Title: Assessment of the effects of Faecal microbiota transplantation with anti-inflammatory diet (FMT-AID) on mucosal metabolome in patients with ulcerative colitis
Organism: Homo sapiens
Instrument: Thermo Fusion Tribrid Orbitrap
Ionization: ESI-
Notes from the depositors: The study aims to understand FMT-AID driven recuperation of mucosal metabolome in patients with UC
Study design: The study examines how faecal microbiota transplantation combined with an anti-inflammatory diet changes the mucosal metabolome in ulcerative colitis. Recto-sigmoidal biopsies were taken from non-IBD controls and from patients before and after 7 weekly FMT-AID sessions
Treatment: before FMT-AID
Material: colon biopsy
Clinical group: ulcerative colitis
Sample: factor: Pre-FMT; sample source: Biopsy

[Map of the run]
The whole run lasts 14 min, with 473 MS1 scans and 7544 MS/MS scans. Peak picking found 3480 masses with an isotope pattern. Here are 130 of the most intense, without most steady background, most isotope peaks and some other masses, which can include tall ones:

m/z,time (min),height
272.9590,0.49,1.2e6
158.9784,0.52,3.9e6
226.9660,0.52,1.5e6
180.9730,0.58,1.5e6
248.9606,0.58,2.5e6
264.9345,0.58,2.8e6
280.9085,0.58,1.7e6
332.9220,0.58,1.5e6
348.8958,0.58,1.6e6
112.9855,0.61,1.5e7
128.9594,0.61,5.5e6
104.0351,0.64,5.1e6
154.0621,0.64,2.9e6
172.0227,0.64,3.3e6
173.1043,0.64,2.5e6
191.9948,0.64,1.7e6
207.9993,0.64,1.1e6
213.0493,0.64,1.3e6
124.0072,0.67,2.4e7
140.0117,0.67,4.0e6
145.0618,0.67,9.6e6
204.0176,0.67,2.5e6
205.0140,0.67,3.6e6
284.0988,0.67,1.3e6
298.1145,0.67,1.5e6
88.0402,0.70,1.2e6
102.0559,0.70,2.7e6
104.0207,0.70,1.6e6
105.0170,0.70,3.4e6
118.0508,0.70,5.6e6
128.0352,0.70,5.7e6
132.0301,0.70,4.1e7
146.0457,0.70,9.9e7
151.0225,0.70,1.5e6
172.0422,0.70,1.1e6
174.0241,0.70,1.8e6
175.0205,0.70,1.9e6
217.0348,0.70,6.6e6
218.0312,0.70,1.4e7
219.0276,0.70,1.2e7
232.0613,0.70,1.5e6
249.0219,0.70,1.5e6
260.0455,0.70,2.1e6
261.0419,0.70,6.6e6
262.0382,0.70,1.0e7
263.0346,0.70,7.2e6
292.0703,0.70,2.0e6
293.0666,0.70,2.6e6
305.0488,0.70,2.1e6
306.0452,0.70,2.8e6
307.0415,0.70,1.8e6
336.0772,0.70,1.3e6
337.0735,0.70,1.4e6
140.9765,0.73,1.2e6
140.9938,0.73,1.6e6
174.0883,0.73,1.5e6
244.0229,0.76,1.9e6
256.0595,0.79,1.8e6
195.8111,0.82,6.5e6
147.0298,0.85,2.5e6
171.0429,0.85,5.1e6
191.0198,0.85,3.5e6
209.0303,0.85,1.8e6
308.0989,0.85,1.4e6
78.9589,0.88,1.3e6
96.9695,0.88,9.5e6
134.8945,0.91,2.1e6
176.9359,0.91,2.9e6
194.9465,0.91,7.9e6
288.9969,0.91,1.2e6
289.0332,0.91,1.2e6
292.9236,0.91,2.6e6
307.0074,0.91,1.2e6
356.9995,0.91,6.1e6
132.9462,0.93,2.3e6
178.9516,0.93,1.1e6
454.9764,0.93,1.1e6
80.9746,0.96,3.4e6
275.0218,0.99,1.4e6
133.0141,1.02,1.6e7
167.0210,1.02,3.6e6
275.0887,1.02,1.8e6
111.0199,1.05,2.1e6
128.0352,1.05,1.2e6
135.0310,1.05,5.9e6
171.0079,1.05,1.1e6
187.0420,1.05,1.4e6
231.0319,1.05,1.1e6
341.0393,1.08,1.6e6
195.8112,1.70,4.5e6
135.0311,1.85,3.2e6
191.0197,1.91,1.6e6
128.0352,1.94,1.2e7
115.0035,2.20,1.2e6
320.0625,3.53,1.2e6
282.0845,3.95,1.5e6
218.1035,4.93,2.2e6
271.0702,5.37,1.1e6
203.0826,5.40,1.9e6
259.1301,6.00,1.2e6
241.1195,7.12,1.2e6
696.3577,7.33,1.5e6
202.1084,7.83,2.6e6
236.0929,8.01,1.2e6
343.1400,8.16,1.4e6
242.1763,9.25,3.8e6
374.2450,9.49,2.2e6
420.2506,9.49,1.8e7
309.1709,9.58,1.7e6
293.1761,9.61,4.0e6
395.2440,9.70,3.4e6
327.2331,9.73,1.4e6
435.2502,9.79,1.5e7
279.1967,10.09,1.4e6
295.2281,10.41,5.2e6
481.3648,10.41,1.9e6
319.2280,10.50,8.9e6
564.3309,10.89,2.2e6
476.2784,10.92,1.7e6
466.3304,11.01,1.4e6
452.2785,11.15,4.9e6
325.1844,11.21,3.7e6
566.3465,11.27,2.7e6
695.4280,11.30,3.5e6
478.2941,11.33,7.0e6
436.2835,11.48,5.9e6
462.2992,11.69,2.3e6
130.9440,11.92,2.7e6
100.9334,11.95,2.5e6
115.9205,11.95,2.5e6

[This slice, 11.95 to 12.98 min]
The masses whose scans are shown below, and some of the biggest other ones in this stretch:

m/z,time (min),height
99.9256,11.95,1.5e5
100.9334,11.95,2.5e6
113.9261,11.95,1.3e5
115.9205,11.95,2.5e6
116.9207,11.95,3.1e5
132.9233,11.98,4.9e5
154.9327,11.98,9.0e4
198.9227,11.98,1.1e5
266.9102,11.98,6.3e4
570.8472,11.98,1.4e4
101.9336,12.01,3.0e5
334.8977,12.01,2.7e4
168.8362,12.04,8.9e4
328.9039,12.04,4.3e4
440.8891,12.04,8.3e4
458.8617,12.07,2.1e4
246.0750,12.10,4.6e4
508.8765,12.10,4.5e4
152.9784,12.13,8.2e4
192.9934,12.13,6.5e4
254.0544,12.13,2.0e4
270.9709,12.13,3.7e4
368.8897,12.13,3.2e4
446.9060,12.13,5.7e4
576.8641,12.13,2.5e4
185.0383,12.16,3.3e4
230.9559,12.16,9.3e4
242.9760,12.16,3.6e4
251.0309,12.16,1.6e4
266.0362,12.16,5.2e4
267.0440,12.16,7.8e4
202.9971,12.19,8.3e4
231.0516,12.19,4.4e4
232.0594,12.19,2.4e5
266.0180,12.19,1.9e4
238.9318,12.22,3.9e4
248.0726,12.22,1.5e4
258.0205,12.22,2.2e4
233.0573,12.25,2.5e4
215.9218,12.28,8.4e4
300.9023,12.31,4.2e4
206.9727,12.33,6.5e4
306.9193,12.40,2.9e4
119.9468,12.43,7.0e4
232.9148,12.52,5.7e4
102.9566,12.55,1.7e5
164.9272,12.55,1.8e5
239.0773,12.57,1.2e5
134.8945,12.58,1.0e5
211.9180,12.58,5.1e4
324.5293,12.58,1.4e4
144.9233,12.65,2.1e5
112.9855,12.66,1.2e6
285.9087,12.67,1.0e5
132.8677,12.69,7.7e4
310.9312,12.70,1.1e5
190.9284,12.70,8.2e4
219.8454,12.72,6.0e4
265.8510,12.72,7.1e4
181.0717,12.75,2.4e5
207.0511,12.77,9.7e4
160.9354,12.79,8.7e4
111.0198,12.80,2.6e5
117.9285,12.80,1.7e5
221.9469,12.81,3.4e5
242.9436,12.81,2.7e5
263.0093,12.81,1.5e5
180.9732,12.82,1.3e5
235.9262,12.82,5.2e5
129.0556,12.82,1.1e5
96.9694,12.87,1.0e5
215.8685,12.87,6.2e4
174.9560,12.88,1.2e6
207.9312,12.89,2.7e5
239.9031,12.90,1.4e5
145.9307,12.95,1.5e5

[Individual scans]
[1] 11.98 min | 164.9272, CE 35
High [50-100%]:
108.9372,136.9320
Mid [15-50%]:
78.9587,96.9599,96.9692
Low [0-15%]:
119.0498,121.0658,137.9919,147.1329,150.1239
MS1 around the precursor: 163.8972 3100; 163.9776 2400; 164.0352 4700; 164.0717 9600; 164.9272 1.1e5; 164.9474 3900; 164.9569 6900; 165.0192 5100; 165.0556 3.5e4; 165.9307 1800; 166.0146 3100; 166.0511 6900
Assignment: Likely inorganic or metal-containing ion.

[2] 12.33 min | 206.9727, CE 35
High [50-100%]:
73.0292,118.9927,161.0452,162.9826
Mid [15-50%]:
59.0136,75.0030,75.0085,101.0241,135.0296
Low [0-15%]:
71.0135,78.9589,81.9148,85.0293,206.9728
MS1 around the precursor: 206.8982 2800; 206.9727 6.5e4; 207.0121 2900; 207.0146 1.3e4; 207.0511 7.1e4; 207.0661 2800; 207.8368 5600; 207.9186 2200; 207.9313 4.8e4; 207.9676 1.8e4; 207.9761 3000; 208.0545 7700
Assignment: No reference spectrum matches. Formula: undetermined. Losses from the precursor: CO2 to 162.9826. The spectrum may be mixed.

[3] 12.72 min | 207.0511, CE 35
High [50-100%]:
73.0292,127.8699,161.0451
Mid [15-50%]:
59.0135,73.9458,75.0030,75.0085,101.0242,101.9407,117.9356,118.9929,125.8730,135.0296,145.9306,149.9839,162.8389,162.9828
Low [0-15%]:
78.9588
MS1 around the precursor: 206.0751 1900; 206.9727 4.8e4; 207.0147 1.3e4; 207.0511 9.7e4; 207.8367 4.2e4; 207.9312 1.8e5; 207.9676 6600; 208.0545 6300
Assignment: The ion is C7H11O7-. A better scan would help confirm this. Much of the strong signal is not assigned to this ion.

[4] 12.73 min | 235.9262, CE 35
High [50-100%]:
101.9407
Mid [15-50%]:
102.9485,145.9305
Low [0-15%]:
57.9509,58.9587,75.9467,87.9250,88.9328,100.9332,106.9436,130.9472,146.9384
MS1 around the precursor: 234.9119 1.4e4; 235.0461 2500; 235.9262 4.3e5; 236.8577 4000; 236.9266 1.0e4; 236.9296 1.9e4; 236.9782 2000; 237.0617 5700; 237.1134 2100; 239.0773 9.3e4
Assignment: Likely inorganic or metal-containing ion.

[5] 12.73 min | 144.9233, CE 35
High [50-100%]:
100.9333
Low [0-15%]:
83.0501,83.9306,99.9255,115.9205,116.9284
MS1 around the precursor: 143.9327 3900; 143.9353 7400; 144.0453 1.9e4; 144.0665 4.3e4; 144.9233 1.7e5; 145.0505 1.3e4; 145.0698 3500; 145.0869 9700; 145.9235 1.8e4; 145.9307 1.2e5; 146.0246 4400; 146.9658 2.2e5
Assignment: Likely inorganic or metal-containing ion.

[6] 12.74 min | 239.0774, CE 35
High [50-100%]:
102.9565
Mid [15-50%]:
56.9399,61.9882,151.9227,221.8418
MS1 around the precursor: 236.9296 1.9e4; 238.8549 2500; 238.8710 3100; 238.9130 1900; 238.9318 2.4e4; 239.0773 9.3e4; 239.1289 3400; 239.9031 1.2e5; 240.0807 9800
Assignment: Best ion formula, uncertain: C8H15O8-. Much of the strong signal is not assigned to this ion.

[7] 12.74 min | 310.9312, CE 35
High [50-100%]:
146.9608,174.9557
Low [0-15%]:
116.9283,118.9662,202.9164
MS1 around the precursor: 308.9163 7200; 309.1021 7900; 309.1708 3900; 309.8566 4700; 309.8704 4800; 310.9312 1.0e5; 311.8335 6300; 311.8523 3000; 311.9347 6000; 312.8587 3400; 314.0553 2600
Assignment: Likely inorganic or metal-containing ion.

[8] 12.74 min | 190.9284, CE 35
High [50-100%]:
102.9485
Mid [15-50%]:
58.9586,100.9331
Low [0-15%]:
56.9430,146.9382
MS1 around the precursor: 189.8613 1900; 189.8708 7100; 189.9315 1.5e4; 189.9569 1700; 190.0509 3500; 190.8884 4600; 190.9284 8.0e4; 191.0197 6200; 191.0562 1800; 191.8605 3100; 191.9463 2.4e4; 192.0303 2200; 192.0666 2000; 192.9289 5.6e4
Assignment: Likely inorganic or metal-containing ion.

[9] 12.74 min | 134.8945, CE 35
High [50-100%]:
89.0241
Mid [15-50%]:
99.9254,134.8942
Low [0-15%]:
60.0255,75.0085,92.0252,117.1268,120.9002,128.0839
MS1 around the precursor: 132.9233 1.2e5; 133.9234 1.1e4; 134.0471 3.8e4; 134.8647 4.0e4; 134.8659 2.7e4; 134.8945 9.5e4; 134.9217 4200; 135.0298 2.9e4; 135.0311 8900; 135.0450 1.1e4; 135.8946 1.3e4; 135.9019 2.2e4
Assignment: Likely inorganic or metal-containing ion. A better scan would help confirm this. The spectrum may be mixed.

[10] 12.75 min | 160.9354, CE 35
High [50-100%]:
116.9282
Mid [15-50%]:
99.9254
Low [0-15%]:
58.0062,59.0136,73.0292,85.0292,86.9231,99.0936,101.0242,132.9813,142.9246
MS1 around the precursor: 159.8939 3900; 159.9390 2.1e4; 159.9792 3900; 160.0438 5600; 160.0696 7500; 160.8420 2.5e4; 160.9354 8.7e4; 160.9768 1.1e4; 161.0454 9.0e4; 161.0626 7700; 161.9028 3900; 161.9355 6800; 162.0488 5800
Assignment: Likely inorganic or metal-containing ion. The spectrum may be mixed.

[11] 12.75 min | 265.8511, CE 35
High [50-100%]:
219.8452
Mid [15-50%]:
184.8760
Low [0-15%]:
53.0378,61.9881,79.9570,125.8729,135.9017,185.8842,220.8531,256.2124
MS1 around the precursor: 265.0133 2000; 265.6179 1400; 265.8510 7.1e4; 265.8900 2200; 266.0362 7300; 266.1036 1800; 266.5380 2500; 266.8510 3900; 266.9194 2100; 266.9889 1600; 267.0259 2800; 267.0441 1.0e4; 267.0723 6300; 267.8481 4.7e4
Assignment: Likely inorganic or metal-containing ion.

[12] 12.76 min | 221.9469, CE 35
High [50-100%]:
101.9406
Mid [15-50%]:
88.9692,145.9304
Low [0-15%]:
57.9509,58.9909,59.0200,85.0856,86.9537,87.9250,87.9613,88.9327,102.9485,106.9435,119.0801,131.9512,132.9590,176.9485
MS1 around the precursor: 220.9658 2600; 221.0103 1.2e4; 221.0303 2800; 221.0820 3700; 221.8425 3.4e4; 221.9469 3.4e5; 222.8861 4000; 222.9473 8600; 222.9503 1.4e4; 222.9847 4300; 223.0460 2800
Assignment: Likely inorganic or metal-containing ion.

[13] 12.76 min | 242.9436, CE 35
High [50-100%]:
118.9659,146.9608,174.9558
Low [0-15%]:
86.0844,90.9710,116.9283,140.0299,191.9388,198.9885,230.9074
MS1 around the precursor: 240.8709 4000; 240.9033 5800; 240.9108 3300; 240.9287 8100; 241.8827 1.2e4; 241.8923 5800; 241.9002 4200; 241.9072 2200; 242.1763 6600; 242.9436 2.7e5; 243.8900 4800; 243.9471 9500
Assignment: Likely inorganic or metal-containing ion.

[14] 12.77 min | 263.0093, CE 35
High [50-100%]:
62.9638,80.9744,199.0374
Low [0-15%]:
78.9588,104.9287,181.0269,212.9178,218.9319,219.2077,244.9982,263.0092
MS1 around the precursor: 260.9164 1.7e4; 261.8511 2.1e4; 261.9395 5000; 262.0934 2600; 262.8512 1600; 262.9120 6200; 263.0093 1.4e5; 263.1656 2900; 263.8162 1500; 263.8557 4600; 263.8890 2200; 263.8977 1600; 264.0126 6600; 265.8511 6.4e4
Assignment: Best ion formula, uncertain: C5H13O8P2-.

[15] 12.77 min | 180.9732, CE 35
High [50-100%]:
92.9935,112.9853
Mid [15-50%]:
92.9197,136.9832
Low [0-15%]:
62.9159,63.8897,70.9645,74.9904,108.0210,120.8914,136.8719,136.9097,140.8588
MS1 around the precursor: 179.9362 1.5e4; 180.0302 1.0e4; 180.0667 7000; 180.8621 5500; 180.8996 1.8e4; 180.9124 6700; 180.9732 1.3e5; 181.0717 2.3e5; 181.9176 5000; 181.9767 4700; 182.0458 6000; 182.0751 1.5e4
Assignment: Likely Trifluoroacetic acid, O=C(O)C(F)(F)F (C2HF3O2, [M-H+HCOONa]-). Another ion of the same compound would help confirm this. The spectrum may be mixed.

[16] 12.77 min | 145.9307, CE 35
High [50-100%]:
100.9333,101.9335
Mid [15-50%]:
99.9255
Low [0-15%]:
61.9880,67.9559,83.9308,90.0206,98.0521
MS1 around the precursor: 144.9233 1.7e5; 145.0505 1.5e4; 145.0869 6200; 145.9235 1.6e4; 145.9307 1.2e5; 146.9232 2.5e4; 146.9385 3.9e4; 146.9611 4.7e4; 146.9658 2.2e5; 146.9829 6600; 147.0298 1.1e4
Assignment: Likely inorganic or metal-containing ion.

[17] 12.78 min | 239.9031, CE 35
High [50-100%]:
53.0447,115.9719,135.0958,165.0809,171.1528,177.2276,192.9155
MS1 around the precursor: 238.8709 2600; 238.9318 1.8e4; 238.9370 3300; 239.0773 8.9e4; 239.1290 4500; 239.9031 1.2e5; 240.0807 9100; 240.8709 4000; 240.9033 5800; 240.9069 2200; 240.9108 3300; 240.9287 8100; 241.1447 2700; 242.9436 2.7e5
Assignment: Likely inorganic or metal-containing ion. A better scan would help confirm this.

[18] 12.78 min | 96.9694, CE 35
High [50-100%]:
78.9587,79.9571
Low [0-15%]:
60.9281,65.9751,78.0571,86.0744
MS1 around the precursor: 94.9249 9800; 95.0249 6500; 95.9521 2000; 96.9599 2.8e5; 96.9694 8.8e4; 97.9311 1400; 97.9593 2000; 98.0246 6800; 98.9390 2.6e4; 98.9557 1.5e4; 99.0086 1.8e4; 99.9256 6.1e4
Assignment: Likely inorganic or metal-containing ion. The spectrum may be mixed.

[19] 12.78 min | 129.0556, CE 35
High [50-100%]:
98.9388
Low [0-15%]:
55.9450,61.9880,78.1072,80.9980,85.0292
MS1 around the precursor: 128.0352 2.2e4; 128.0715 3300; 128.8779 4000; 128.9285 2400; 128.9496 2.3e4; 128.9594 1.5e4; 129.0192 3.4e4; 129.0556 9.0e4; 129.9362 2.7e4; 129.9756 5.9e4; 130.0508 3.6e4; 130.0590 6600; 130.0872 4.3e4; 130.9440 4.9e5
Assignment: Best ion formula, uncertain: C6H9O3-. A better scan would help confirm this. Much of the strong signal is not assigned to this ion.

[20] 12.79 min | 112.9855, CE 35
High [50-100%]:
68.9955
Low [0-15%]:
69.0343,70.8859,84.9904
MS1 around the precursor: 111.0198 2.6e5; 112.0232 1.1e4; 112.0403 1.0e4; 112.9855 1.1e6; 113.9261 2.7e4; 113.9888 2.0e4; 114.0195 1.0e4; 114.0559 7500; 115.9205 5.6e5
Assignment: Likely Trifluoroacetic acid, O=C(O)C(F)(F)F (C2HF3O2, [M-H]-). Likely class: Carboxylic acids and derivatives.
Possible structures for C2HF3O2 [M-H]- (probability): Trifluoroacetic acid, O=C(O)C(F)(F)F, p=0.81; something else, p=0.19

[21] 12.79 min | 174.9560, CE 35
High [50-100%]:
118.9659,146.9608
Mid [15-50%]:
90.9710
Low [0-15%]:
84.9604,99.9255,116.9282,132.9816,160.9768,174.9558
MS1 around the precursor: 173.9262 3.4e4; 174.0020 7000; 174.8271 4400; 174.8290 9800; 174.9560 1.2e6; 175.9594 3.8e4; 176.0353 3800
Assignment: Probably not a sample metabolite as such: calcium adduct ion, CaC3H3O6-.

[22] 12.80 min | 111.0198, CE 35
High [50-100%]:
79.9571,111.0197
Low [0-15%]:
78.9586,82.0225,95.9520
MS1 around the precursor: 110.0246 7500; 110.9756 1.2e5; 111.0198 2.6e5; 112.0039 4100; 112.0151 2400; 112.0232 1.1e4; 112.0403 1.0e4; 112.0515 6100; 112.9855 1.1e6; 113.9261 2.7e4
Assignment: Likely inorganic or metal-containing ion.

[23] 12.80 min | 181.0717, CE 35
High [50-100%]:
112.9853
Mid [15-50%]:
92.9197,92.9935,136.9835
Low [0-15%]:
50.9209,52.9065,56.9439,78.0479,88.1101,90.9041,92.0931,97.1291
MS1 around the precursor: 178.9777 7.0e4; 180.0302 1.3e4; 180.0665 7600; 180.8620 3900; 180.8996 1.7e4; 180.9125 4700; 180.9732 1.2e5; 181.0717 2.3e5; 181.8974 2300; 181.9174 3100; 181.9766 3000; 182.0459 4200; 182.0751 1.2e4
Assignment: Best ion formula, uncertain: C6H13O6-. Much of the strong signal is not assigned to this ion.

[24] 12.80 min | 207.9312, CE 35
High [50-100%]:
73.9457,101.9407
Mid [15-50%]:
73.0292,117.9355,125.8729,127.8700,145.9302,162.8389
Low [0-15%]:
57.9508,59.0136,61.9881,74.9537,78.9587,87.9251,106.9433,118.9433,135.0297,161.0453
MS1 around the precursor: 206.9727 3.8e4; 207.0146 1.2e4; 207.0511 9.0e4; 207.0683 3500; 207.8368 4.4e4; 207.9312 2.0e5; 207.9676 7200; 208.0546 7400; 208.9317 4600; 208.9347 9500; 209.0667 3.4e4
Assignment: Likely inorganic or metal-containing ion.

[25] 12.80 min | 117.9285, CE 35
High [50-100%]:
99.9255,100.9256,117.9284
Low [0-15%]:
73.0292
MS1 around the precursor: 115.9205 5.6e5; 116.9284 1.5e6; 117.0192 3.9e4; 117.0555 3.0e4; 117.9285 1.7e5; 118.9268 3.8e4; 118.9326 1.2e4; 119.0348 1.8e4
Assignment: Likely inorganic or metal-containing ion.

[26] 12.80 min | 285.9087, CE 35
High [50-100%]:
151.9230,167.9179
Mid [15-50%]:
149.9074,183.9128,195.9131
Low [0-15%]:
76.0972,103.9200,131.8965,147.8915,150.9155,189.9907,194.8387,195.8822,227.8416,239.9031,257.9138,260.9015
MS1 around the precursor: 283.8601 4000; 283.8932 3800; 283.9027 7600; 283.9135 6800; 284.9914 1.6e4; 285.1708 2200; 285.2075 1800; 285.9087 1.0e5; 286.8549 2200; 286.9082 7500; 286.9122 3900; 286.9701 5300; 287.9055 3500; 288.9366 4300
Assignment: Likely inorganic or metal-containing ion.

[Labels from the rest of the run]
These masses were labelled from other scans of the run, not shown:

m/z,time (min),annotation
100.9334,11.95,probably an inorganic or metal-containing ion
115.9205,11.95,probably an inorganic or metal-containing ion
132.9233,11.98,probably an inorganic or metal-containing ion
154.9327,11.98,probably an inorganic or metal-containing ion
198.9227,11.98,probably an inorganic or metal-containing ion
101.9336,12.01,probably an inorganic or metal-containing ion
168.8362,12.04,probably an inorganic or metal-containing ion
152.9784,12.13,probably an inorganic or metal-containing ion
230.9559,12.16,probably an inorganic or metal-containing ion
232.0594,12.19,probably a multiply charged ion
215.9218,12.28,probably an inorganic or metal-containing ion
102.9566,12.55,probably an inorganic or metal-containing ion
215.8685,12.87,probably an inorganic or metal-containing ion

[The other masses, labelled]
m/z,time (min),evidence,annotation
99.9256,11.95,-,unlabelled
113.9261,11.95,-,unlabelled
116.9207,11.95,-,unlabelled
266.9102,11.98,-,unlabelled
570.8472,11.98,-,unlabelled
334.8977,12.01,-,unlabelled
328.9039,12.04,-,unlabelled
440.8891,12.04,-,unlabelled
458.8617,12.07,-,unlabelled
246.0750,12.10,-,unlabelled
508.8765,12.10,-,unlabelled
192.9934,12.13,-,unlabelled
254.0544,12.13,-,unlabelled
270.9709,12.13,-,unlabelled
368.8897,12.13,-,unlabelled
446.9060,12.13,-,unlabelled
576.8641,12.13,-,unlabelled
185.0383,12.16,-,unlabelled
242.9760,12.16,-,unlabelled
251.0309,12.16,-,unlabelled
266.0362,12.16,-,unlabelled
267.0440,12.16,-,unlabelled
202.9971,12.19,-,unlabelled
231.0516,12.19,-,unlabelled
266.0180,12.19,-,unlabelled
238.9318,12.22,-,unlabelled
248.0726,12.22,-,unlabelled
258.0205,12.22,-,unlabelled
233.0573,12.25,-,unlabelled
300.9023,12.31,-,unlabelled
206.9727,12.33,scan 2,unlabelled
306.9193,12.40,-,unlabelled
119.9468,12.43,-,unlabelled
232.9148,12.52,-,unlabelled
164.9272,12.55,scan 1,probably an inorganic or metal-containing ion
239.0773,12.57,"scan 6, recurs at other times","tentatively C8H15O8- (the spectrum may be mixed) (perhaps background, or a peak's tail)"
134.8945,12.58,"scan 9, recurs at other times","probably an inorganic or metal-containing ion (perhaps background, or a peak's tail)"
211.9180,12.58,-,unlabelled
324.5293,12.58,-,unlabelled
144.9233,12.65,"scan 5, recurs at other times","probably an inorganic or metal-containing ion (perhaps background, or a peak's tail)"
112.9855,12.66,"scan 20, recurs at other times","likely Trifluoroacetic acid, C2HF3O2 [M-H]-, usually a lab contaminant (perhaps background, or a peak's tail)"
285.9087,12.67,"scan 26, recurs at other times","probably an inorganic or metal-containing ion (perhaps background, or a peak's tail)"
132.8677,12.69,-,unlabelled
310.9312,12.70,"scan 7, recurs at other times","probably an inorganic or metal-containing ion (perhaps background, or a peak's tail)"
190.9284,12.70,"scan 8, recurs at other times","probably an inorganic or metal-containing ion (perhaps background, or a peak's tail)"
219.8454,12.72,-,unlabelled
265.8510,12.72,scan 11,probably an inorganic or metal-containing ion
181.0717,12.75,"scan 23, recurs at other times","tentatively C6H13O6- (the spectrum may be mixed) (perhaps background, or a peak's tail)"
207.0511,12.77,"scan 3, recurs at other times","probably C7H11O7- (the spectrum may be mixed) (perhaps background, or a peak's tail)"
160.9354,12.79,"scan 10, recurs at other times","probably an inorganic or metal-containing ion (perhaps background, or a peak's tail)"
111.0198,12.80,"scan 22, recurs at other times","probably an inorganic or metal-containing ion (perhaps background, or a peak's tail)"
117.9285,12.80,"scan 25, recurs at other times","probably an inorganic or metal-containing ion (perhaps background, or a peak's tail)"
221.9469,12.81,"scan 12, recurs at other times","probably an inorganic or metal-containing ion (perhaps background, or a peak's tail)"
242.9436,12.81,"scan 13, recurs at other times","probably an inorganic or metal-containing ion (perhaps background, or a peak's tail)"
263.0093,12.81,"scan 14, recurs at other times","tentatively C5H13O8P2- (perhaps background, or a peak's tail)"
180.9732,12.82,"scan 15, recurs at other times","likely Trifluoroacetic acid, C2HF3O2 [M-H+HCOONa]- (the spectrum may be mixed), usually a lab contaminant (perhaps background, or a peak's tail)"
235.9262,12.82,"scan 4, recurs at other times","probably an inorganic or metal-containing ion (perhaps background, or a peak's tail)"
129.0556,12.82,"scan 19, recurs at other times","tentatively C6H9O3- (the spectrum may be mixed) (perhaps background, or a peak's tail)"
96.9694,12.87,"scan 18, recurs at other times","probably an inorganic or metal-containing ion (perhaps background, or a peak's tail)"
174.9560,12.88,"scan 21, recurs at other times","probably a calcium adduct ion (perhaps background, or a peak's tail)"
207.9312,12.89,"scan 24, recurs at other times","probably an inorganic or metal-containing ion (perhaps background, or a peak's tail)"
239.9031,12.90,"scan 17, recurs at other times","probably an inorganic or metal-containing ion (perhaps background, or a peak's tail)"
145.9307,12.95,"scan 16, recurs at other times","probably an inorganic or metal-containing ion (perhaps background, or a peak's tail)"